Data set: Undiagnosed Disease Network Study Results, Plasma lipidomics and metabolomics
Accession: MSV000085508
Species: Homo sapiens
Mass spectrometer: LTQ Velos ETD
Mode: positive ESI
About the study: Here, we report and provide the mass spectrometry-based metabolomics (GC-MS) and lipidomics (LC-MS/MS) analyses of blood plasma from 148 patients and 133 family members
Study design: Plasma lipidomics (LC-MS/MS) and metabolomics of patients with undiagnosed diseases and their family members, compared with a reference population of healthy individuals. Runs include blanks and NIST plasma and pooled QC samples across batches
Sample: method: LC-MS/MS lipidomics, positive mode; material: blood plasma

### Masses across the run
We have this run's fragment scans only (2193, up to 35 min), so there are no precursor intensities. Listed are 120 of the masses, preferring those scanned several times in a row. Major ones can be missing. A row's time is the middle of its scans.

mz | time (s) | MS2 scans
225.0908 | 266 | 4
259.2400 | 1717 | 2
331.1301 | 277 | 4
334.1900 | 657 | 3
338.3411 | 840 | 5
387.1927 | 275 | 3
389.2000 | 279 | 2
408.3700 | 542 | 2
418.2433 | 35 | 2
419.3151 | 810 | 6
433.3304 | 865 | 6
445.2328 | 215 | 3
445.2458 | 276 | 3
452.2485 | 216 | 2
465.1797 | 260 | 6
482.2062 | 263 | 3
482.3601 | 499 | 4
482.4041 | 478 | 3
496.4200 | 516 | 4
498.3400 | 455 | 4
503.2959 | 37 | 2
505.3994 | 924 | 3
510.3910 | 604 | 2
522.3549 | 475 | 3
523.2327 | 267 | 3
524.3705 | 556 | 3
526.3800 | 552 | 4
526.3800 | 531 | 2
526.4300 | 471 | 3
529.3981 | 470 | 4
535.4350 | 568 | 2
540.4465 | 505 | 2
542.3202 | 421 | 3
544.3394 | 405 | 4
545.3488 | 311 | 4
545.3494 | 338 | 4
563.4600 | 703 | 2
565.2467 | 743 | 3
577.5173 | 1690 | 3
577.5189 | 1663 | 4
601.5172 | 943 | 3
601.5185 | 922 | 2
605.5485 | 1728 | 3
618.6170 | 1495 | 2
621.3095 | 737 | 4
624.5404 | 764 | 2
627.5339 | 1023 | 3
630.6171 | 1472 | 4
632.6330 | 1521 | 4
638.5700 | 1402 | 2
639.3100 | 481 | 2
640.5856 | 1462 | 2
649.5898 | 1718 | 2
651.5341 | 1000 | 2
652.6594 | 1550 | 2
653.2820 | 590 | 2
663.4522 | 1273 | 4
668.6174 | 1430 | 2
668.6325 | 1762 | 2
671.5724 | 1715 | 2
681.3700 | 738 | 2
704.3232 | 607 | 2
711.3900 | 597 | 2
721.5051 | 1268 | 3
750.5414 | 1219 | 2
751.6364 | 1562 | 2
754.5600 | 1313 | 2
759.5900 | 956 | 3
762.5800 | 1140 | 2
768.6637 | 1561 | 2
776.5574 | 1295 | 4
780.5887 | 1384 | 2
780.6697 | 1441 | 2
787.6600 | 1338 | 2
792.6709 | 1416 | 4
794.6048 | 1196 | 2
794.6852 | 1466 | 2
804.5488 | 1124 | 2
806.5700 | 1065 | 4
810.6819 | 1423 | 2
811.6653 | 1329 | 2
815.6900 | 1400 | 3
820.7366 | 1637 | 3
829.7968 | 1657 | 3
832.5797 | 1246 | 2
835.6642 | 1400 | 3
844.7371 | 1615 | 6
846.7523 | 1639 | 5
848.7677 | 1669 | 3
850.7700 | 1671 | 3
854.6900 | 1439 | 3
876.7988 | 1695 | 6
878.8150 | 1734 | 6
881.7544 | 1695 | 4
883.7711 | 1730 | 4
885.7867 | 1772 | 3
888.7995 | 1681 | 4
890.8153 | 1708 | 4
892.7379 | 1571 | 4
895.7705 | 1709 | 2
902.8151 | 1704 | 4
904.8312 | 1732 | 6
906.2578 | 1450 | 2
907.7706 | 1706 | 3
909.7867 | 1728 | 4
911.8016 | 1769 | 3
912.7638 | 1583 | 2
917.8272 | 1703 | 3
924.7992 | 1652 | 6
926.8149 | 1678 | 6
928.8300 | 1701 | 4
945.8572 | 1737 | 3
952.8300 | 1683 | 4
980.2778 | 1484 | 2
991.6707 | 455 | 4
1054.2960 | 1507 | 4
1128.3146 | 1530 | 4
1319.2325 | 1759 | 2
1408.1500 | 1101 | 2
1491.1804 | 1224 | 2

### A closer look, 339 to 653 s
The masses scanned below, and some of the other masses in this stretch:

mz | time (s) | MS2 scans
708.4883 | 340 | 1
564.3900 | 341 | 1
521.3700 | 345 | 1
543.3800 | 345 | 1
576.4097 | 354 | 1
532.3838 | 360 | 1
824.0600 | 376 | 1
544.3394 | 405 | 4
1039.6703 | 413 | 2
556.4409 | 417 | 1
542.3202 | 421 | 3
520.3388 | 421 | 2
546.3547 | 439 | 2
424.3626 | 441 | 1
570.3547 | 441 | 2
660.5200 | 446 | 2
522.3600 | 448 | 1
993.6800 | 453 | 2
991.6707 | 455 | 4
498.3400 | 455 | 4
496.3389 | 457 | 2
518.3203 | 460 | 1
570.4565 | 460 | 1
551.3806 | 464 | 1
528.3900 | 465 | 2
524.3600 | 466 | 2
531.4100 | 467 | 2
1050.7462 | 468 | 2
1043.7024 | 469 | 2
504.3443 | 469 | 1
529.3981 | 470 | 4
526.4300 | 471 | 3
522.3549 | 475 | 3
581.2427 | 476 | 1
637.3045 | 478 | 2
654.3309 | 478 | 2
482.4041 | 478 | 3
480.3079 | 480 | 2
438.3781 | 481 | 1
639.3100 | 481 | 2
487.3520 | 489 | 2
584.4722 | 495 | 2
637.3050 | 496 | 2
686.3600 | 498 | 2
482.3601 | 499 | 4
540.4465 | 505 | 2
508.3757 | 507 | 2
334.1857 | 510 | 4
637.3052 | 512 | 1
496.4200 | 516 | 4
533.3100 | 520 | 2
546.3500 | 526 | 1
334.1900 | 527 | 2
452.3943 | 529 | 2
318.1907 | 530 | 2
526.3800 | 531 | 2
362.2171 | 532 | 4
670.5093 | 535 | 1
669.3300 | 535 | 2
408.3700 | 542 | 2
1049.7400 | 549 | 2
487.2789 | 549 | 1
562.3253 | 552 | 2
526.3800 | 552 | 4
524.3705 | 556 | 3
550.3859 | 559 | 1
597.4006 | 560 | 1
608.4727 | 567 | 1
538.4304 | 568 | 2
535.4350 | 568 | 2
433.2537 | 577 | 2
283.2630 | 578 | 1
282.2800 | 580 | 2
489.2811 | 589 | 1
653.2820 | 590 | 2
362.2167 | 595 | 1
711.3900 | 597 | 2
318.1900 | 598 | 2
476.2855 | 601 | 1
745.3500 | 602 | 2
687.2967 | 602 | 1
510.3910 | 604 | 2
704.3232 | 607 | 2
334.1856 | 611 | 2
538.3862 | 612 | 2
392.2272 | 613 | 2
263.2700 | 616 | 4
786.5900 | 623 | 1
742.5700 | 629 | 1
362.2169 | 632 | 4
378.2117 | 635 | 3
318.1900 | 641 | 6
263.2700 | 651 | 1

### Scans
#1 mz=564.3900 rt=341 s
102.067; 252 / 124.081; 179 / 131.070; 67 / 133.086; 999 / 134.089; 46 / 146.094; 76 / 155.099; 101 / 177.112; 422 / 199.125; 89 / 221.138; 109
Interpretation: By mass alone: 133.086 C6H13O3+, 131.070 C6H11O3+. Commonly read as 133.086 (polyethylene glycol unit), though other structures fit. No formula scored well. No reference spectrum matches.

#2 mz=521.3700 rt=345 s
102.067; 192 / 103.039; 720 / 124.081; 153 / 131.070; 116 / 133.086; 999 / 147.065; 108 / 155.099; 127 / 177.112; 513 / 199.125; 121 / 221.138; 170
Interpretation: By mass alone: 147.065 C6H11O4+, 133.086 C6H13O3+, 131.070 C6H11O3+, 103.039 C4H7O3+. Commonly read as 133.086 (polyethylene glycol unit), though other structures fit. No formula scored well. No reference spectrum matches.

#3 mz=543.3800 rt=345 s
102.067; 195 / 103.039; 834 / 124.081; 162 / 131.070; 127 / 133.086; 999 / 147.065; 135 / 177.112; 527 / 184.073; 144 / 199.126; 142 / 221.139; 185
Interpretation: By mass alone: 147.065 C6H11O4+, 133.086 C6H13O3+, 131.070 C6H11O3+, 103.039 C4H7O3+. Commonly read as 133.086 (polyethylene glycol unit), though other structures fit. No formula scored well. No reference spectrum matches.

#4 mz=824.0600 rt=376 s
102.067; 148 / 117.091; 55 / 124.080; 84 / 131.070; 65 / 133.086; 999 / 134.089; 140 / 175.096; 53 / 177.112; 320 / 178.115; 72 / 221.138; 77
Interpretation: By mass alone: 133.086 C6H13O3+, 131.070 C6H11O3+, 117.091 C6H13O2+. Commonly read as 133.086 (polyethylene glycol unit), though other structures fit. No formula scored well. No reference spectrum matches.

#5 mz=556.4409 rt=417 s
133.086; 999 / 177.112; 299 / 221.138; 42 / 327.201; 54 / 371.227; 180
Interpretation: Tentatively Octaethylene glycol monododecyl ether, CCCCCCCCCCCCOCCOCCOCCOCCOCCOCCOCCOCCO or a related isomer (C28H58O9, [M+NH4]+). Confidence 0.68.
Peak formulas, by exact mass:
  133.086: C6H13O3+
  177.112: C8H17O4+
  221.138: C10H21O5+
  327.201: C14H31O8+
  371.227: C16H35O9+

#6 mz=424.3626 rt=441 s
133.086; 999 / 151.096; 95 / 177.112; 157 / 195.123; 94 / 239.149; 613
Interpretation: Likely Laureth-5, CCCCCCCCCCCCOCCOCCOCCOCCOCCO or a close isomer (C22H46O6, [M+NH4]+). Confidence 0.79.
Structure candidates for C22H46O6 [M+NH4]+, most likely first:
  Laureth-5, CCCCCCCCCCCCOCCOCCOCCOCCOCCO (0.44)
  CCCCCCCCCCC(C)OCCOCCOCCOCCOCCO (0.17)
  CCCCCCCCCC(CC)OCCOCCOCCOCCOCCO (0.04)
  CCCCCCCC(CCCC)OCCOCCOCCOCCOCCO (0.03)
  something else (0.32)
Peak formulas, by exact mass:
  151.096: C6H15O4+
  195.123: C8H19O5+
  239.149: C10H23O6+

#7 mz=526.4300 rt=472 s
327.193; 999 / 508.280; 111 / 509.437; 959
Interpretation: Composition C27H60NO8+; not identified further. This scan alone may not settle the call. Some main peaks are unassigned, so the spectrum may be mixed.

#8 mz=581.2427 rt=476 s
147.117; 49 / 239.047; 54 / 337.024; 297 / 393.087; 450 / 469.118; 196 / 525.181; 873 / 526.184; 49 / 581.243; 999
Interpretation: Neutral losses: C4H8 to 525.181. By mass alone: 147.117 C11H15+. No formula scored well. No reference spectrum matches.

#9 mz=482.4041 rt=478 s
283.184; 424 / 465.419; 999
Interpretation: Composition C25H56NO7+; not identified further. This scan alone may not settle the call. Some main peaks are unassigned, so the spectrum may be mixed.

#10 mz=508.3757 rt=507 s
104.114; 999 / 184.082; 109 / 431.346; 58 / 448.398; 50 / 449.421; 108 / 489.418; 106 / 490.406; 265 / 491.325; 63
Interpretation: Tentative composition C26H55NO6P+.

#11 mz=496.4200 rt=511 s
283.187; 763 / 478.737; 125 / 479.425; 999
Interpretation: Composition C26H58NO7+; not identified further. This scan alone may not settle the call. Some main peaks are unassigned, so the spectrum may be mixed.

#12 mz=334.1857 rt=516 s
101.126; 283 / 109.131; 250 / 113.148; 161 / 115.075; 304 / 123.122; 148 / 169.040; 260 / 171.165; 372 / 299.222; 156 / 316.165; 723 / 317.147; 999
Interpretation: Composition C15H28NO7+; not identified further. This scan alone may not settle the call.

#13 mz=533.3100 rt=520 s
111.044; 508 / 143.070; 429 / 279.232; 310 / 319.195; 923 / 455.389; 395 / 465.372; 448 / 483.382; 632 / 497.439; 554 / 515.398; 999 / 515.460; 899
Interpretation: By mass alone: 143.070 C7H11O3+, 111.044 C6H7O2+. No formula scored well. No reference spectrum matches.

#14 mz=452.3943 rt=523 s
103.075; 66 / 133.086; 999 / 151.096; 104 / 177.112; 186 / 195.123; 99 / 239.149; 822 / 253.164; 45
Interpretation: Tentatively CCCCCCCCCCCCCCOCCOCCOCCOCCOCCO or a related isomer (C24H50O6, [M+NH4]+). Confidence 0.56. Class: Organooxygen compounds.
Peak formulas, by exact mass:
  103.075: C5H11O2+
  151.096: C6H15O4+
  195.123: C8H19O5+
  239.149: C10H23O6+
  253.164: C11H25O6+

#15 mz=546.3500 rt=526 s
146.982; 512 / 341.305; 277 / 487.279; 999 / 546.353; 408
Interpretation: Likely the lipid LPC 18:0 (C26H54NO7P, [M+Na]+). Confidence 0.74.
Peak formulas, by exact mass:
  146.982: C2H5NaO4P+
  341.305: C21H41O3+
  487.279: C23H45NaO7P+ loss of C3H9N
  546.353: precursor

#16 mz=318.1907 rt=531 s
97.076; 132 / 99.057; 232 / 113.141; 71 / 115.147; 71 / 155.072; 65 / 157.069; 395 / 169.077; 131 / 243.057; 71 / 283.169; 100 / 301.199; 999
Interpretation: Composition C15H28NO6+; not identified further. This scan alone may not settle the call. Some main peaks are unassigned, so the spectrum may be mixed.

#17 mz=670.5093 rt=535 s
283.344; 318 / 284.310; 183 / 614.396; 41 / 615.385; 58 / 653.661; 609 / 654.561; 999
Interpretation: Composition C34H72NO11+; not identified further. This scan alone may not settle the call. Some main peaks are unassigned, so the spectrum may be mixed.

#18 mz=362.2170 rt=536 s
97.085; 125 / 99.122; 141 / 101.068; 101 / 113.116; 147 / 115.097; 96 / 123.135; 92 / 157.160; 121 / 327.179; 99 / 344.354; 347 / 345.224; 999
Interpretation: Composition C17H32NO7+; not identified further. This scan alone may not settle the call.

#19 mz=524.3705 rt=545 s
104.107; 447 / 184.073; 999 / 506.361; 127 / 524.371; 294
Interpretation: [M+H]+ of LPC 18:0, C26H54NO7P (rule-based lipid annotation).
Peak formulas, by exact mass:
  104.107: C5H14NO+
  184.073: C5H15NO4P+
  506.361: C26H53NO6P+ loss of H2O
  524.371: precursor

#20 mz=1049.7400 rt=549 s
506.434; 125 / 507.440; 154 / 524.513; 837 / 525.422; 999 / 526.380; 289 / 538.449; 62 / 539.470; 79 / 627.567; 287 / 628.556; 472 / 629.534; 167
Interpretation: Tentative composition C52H109N2O14P2+. The selected precursor is its M+2 isotope peak.

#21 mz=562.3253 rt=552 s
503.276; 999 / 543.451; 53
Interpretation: Comes out with scan 19, and together they fit one molecule, C26H54NO7P, as [M+H]+ there and [M+K]+ here. Tentatively the lipid LPC 18:0 (C26H54NO7P, [M+K]+). This scan alone may not settle the call. Confidence 0.53.

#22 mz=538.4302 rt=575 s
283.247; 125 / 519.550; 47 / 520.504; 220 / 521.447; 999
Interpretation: Composition C28H60NO8+; not identified further. This scan alone may not settle the call. Some main peaks are unassigned, so the spectrum may be mixed.

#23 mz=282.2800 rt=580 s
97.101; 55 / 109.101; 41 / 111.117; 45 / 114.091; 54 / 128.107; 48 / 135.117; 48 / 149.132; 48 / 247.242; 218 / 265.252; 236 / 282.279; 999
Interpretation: Tentatively the lipid FA 18:1 amide (C18H35NO, [M+H]+). Confidence 0.53.
Peak formulas, by exact mass:
  97.101: C7H13+
  109.101: C8H13+
  111.117: C8H15+
  114.091: C6H12NO+
  128.107: C7H14NO+
  135.117: C10H15+
  149.132: C11H17+
  247.242: C18H31+ loss of H2O + NH3
  265.252: C18H33O+ loss of NH3
  282.279: precursor

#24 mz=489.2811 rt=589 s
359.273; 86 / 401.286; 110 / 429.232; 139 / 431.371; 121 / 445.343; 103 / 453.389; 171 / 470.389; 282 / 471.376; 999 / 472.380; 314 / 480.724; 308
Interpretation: Tentative composition C26H42NaO7+. This scan alone may not settle the call.

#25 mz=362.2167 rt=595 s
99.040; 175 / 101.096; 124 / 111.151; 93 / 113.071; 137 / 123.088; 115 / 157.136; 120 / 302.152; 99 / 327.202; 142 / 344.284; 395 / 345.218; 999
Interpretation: Composition C17H32NO7+; not identified further. This scan alone may not settle the call.

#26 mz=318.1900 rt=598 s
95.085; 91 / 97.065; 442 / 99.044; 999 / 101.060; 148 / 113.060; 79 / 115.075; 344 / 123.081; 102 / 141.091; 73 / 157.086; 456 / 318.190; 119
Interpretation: Likely formula C15H24O6 ([M+NH4]+, ion C15H28NO6+). Confidence 0.87.
Structure candidates for C15H24O6 [M+NH4]+, most likely first:
  CC=COC1C(C2COC(C)(C)O2)OC2OC(C)(C)OC21 (0.11)
  something else (0.89)
Peak formulas, by exact mass:
  95.085: C7H11+
  97.065: C6H9O+
  99.044: C5H7O2+
  101.060: C5H9O2+
  113.060: C6H9O2+
  115.075: C6H11O2+
  123.081: C8H11O+
  141.091: C8H13O2+
  157.086: C8H13O3+
  318.190: precursor

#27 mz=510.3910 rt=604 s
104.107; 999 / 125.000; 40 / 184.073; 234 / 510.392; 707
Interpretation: Likely the lipid LPC O-18:0 (C26H56NO6P, [M+H]+). Confidence 0.76.
Peak formulas, by exact mass:
  104.107: C5H14NO+
  125.000: C2H6O4P+
  184.073: C5H15NO4P+
  510.392: precursor

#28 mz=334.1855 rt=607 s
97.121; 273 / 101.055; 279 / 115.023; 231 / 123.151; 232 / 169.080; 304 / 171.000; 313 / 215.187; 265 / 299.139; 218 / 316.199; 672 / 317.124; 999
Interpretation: No formula scored well. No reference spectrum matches.

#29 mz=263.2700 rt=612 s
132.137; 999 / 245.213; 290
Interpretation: Tentative composition C14H35N2O2+. This scan alone may not settle the call. Confidence 0.72.
Peak formulas, by exact mass:
  132.137: C7H18NO+

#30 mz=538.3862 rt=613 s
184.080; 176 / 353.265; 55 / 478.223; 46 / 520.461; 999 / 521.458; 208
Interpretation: Composition C27H57NO7P+; not identified further. This scan alone may not settle the call. Some main peaks are unassigned, so the spectrum may be mixed.

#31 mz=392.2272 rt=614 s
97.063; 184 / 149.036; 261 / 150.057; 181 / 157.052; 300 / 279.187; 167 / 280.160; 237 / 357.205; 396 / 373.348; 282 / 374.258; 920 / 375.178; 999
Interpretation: Tentative composition C18H34NO8+. This scan alone may not settle the call.

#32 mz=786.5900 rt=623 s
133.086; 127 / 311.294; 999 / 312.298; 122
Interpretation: Tentatively CCCCCCCCCCCCCCCCCC(=O)OCCOCCOCCOCCOCCOCCOCCOCCOCCOCCOCCO or a related isomer (C40H80O13, [M+NH4]+). Confidence 0.67.
Peak formulas, by exact mass:
  133.086: C6H13O3+
  311.294: C20H39O2+

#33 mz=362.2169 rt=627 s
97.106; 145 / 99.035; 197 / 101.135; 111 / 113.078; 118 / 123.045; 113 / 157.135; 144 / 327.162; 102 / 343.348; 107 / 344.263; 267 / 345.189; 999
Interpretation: Composition C17H32NO7+; not identified further. This scan alone may not settle the call.

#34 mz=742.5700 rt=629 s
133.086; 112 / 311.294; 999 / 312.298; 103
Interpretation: Tentatively CCCCCCCCCCCCCCCCCC(=O)OCCOCCOCCOCCOCCOCCOCCOCCOCCOCCO or a related isomer (C38H76O12, [M+NH4]+). Confidence 0.69.
Peak formulas, by exact mass:
  133.086: C6H13O3+
  311.294: C20H39O2+

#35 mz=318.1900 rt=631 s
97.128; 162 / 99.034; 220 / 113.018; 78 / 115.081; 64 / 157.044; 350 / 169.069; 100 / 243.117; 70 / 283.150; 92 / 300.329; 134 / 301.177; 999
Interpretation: Composition C15H28NO6+; not identified further. This scan alone may not settle the call. Some main peaks are unassigned, so the spectrum may be mixed.

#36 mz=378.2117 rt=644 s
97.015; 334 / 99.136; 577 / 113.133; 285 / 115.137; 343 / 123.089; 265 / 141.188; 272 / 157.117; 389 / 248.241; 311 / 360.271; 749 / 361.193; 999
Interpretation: By mass alone: 113.133 C8H17+. No formula scored well. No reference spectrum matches.

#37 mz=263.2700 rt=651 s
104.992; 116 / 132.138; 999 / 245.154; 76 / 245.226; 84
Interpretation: Tentative composition C14H35N2O2+. Confidence 0.74.
Peak formulas, by exact mass:
  132.138: C7H18NO+

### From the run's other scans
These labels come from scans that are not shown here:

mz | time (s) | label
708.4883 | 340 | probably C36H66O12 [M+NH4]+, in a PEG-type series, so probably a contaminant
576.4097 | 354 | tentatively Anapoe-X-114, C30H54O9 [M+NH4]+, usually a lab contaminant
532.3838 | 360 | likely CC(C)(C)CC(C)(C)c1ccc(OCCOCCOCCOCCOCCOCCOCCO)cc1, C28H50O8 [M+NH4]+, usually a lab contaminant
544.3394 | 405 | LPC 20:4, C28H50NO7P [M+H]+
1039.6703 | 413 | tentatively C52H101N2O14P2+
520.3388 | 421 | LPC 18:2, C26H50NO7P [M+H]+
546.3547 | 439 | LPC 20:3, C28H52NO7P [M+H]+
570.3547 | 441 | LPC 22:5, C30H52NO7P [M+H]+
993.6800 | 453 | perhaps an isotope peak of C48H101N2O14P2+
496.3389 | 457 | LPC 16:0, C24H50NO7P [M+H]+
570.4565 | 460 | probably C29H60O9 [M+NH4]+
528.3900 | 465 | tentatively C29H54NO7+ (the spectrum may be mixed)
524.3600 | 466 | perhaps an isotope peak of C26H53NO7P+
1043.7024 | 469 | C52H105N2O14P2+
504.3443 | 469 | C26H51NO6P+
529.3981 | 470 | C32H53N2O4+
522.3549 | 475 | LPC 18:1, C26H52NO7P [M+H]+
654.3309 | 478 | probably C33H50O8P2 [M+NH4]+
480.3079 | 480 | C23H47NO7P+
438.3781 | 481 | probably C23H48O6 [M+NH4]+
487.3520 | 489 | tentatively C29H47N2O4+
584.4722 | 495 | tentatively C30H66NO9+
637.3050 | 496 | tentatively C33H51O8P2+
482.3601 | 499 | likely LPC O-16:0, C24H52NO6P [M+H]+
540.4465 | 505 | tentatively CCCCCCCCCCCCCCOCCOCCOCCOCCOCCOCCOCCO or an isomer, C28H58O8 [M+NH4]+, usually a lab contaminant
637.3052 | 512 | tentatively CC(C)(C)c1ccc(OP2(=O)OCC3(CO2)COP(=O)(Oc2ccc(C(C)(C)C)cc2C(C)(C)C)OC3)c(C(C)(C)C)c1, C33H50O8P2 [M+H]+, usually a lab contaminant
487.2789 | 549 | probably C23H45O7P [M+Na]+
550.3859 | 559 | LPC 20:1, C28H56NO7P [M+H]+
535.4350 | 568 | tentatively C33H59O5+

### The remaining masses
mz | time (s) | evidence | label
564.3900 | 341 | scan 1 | not assigned
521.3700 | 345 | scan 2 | not assigned
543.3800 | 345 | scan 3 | not assigned
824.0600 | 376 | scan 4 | not assigned
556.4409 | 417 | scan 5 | tentatively Octaethylene glycol monododecyl ether or an isomer, C28H58O9 [M+NH4]+, usually a lab contaminant
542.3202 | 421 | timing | probably [M+Na]+ of the molecule that gives 520.3388 (LPC 18:2)
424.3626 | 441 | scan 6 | likely Laureth-5 or an isomer, C22H46O6 [M+NH4]+, usually a lab contaminant
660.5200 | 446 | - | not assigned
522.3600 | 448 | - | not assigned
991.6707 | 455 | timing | probably [2M+H]+ of the molecule that gives 496.3389 (LPC 16:0)
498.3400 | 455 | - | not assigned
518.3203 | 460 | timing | probably [M+Na]+ of the molecule that gives 496.3389 (LPC 16:0)
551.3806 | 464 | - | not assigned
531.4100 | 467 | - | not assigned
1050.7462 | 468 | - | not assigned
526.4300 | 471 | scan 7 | probably C27H60NO8+ (the spectrum may be mixed)
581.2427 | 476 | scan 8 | not assigned
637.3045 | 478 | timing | probably [M+H]+ of the molecule that gives 654.3309 (C33H50O8P2)
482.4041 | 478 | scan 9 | probably C25H56NO7+ (the spectrum may be mixed)
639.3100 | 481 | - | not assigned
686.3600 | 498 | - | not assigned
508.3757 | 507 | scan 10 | tentatively C26H55NO6P+
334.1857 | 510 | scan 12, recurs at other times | probably C15H28NO7+ (perhaps background, or a peak's tail)
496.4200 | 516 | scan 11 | probably C26H58NO7+ (the spectrum may be mixed)
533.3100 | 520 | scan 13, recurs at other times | not assigned (perhaps background, or a peak's tail)
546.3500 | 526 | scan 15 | likely LPC 18:0, C26H54NO7P [M+Na]+
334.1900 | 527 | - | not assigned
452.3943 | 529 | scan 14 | tentatively CCCCCCCCCCCCCCOCCOCCOCCOCCOCCO or an isomer, C24H50O6 [M+NH4]+, usually a lab contaminant
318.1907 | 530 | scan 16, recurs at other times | probably C15H28NO6+ (the spectrum may be mixed) (perhaps background, or a peak's tail)
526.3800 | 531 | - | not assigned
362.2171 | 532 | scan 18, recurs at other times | probably C17H32NO7+ (perhaps background, or a peak's tail)
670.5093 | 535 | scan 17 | probably C34H72NO11+ (the spectrum may be mixed)
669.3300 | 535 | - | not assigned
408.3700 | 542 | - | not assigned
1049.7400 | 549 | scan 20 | perhaps an isotope peak of C52H109N2O14P2+
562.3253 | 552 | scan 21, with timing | probably [M+K]+ of the molecule that gives 524.3705 (LPC 18:0)
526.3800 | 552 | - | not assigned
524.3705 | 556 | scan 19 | LPC 18:0, C26H54NO7P [M+H]+
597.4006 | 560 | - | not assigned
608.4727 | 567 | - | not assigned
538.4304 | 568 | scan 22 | probably C28H60NO8+ (the spectrum may be mixed)
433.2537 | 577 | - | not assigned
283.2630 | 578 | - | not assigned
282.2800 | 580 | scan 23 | tentatively FA 18:1 amide, C18H35NO [M+H]+, usually a lab contaminant
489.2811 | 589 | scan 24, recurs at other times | tentatively C26H42NaO7+ (perhaps background, or a peak's tail)
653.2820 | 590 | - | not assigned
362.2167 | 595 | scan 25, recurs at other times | probably C17H32NO7+ (perhaps background, or a peak's tail)
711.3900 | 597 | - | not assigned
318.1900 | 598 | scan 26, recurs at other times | probably C15H24O6 [M+NH4]+ (perhaps background, or a peak's tail)
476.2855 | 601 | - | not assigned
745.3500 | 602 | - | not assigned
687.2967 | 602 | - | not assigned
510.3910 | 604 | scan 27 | likely LPC O-18:0, C26H56NO6P [M+H]+
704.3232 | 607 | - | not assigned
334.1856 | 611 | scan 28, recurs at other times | not assigned (perhaps background, or a peak's tail)
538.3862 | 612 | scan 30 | probably C27H57NO7P+ (the spectrum may be mixed)
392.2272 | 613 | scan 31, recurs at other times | tentatively C18H34NO8+ (perhaps background, or a peak's tail)
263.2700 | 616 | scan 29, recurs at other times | tentatively C14H35N2O2+ (perhaps background, or a peak's tail)
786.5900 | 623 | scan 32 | tentatively CCCCCCCCCCCCCCCCCC(=O)OCCOCCOCCOCCOCCOCCOCCOCCOCCOCCOCCO or an isomer, C40H80O13 [M+NH4]+, usually a lab contaminant
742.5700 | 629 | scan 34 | tentatively CCCCCCCCCCCCCCCCCC(=O)OCCOCCOCCOCCOCCOCCOCCOCCOCCOCCO or an isomer, C38H76O12 [M+NH4]+, usually a lab contaminant
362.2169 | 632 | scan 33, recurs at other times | probably C17H32NO7+ (perhaps background, or a peak's tail)
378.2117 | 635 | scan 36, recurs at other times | not assigned (perhaps background, or a peak's tail)
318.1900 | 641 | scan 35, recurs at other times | probably C15H28NO6+ (the spectrum may be mixed) (perhaps background, or a peak's tail)
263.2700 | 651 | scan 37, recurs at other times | tentatively C14H35N2O2+ (perhaps background, or a peak's tail)

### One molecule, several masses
- At 421 s, 2 masses probably come from one molecule, LPC 18:2 (C26H50NO7P): 520.3388 [M+H]+ and 542.3202 [M+Na]+.
- At 457 s, 3 masses probably come from one molecule, LPC 16:0 (C24H50NO7P): 496.3389 [M+H]+, 518.3203 [M+Na]+ and 991.6707 [2M+H]+.
- At 478 s, 2 masses probably come from one molecule, C33H50O8P2: 654.3309 [M+NH4]+ and 637.3045 [M+H]+.
- At 556 s, 2 masses probably come from one molecule, LPC 18:0 (C26H54NO7P): 524.3705 [M+H]+ and 562.3253 [M+K]+.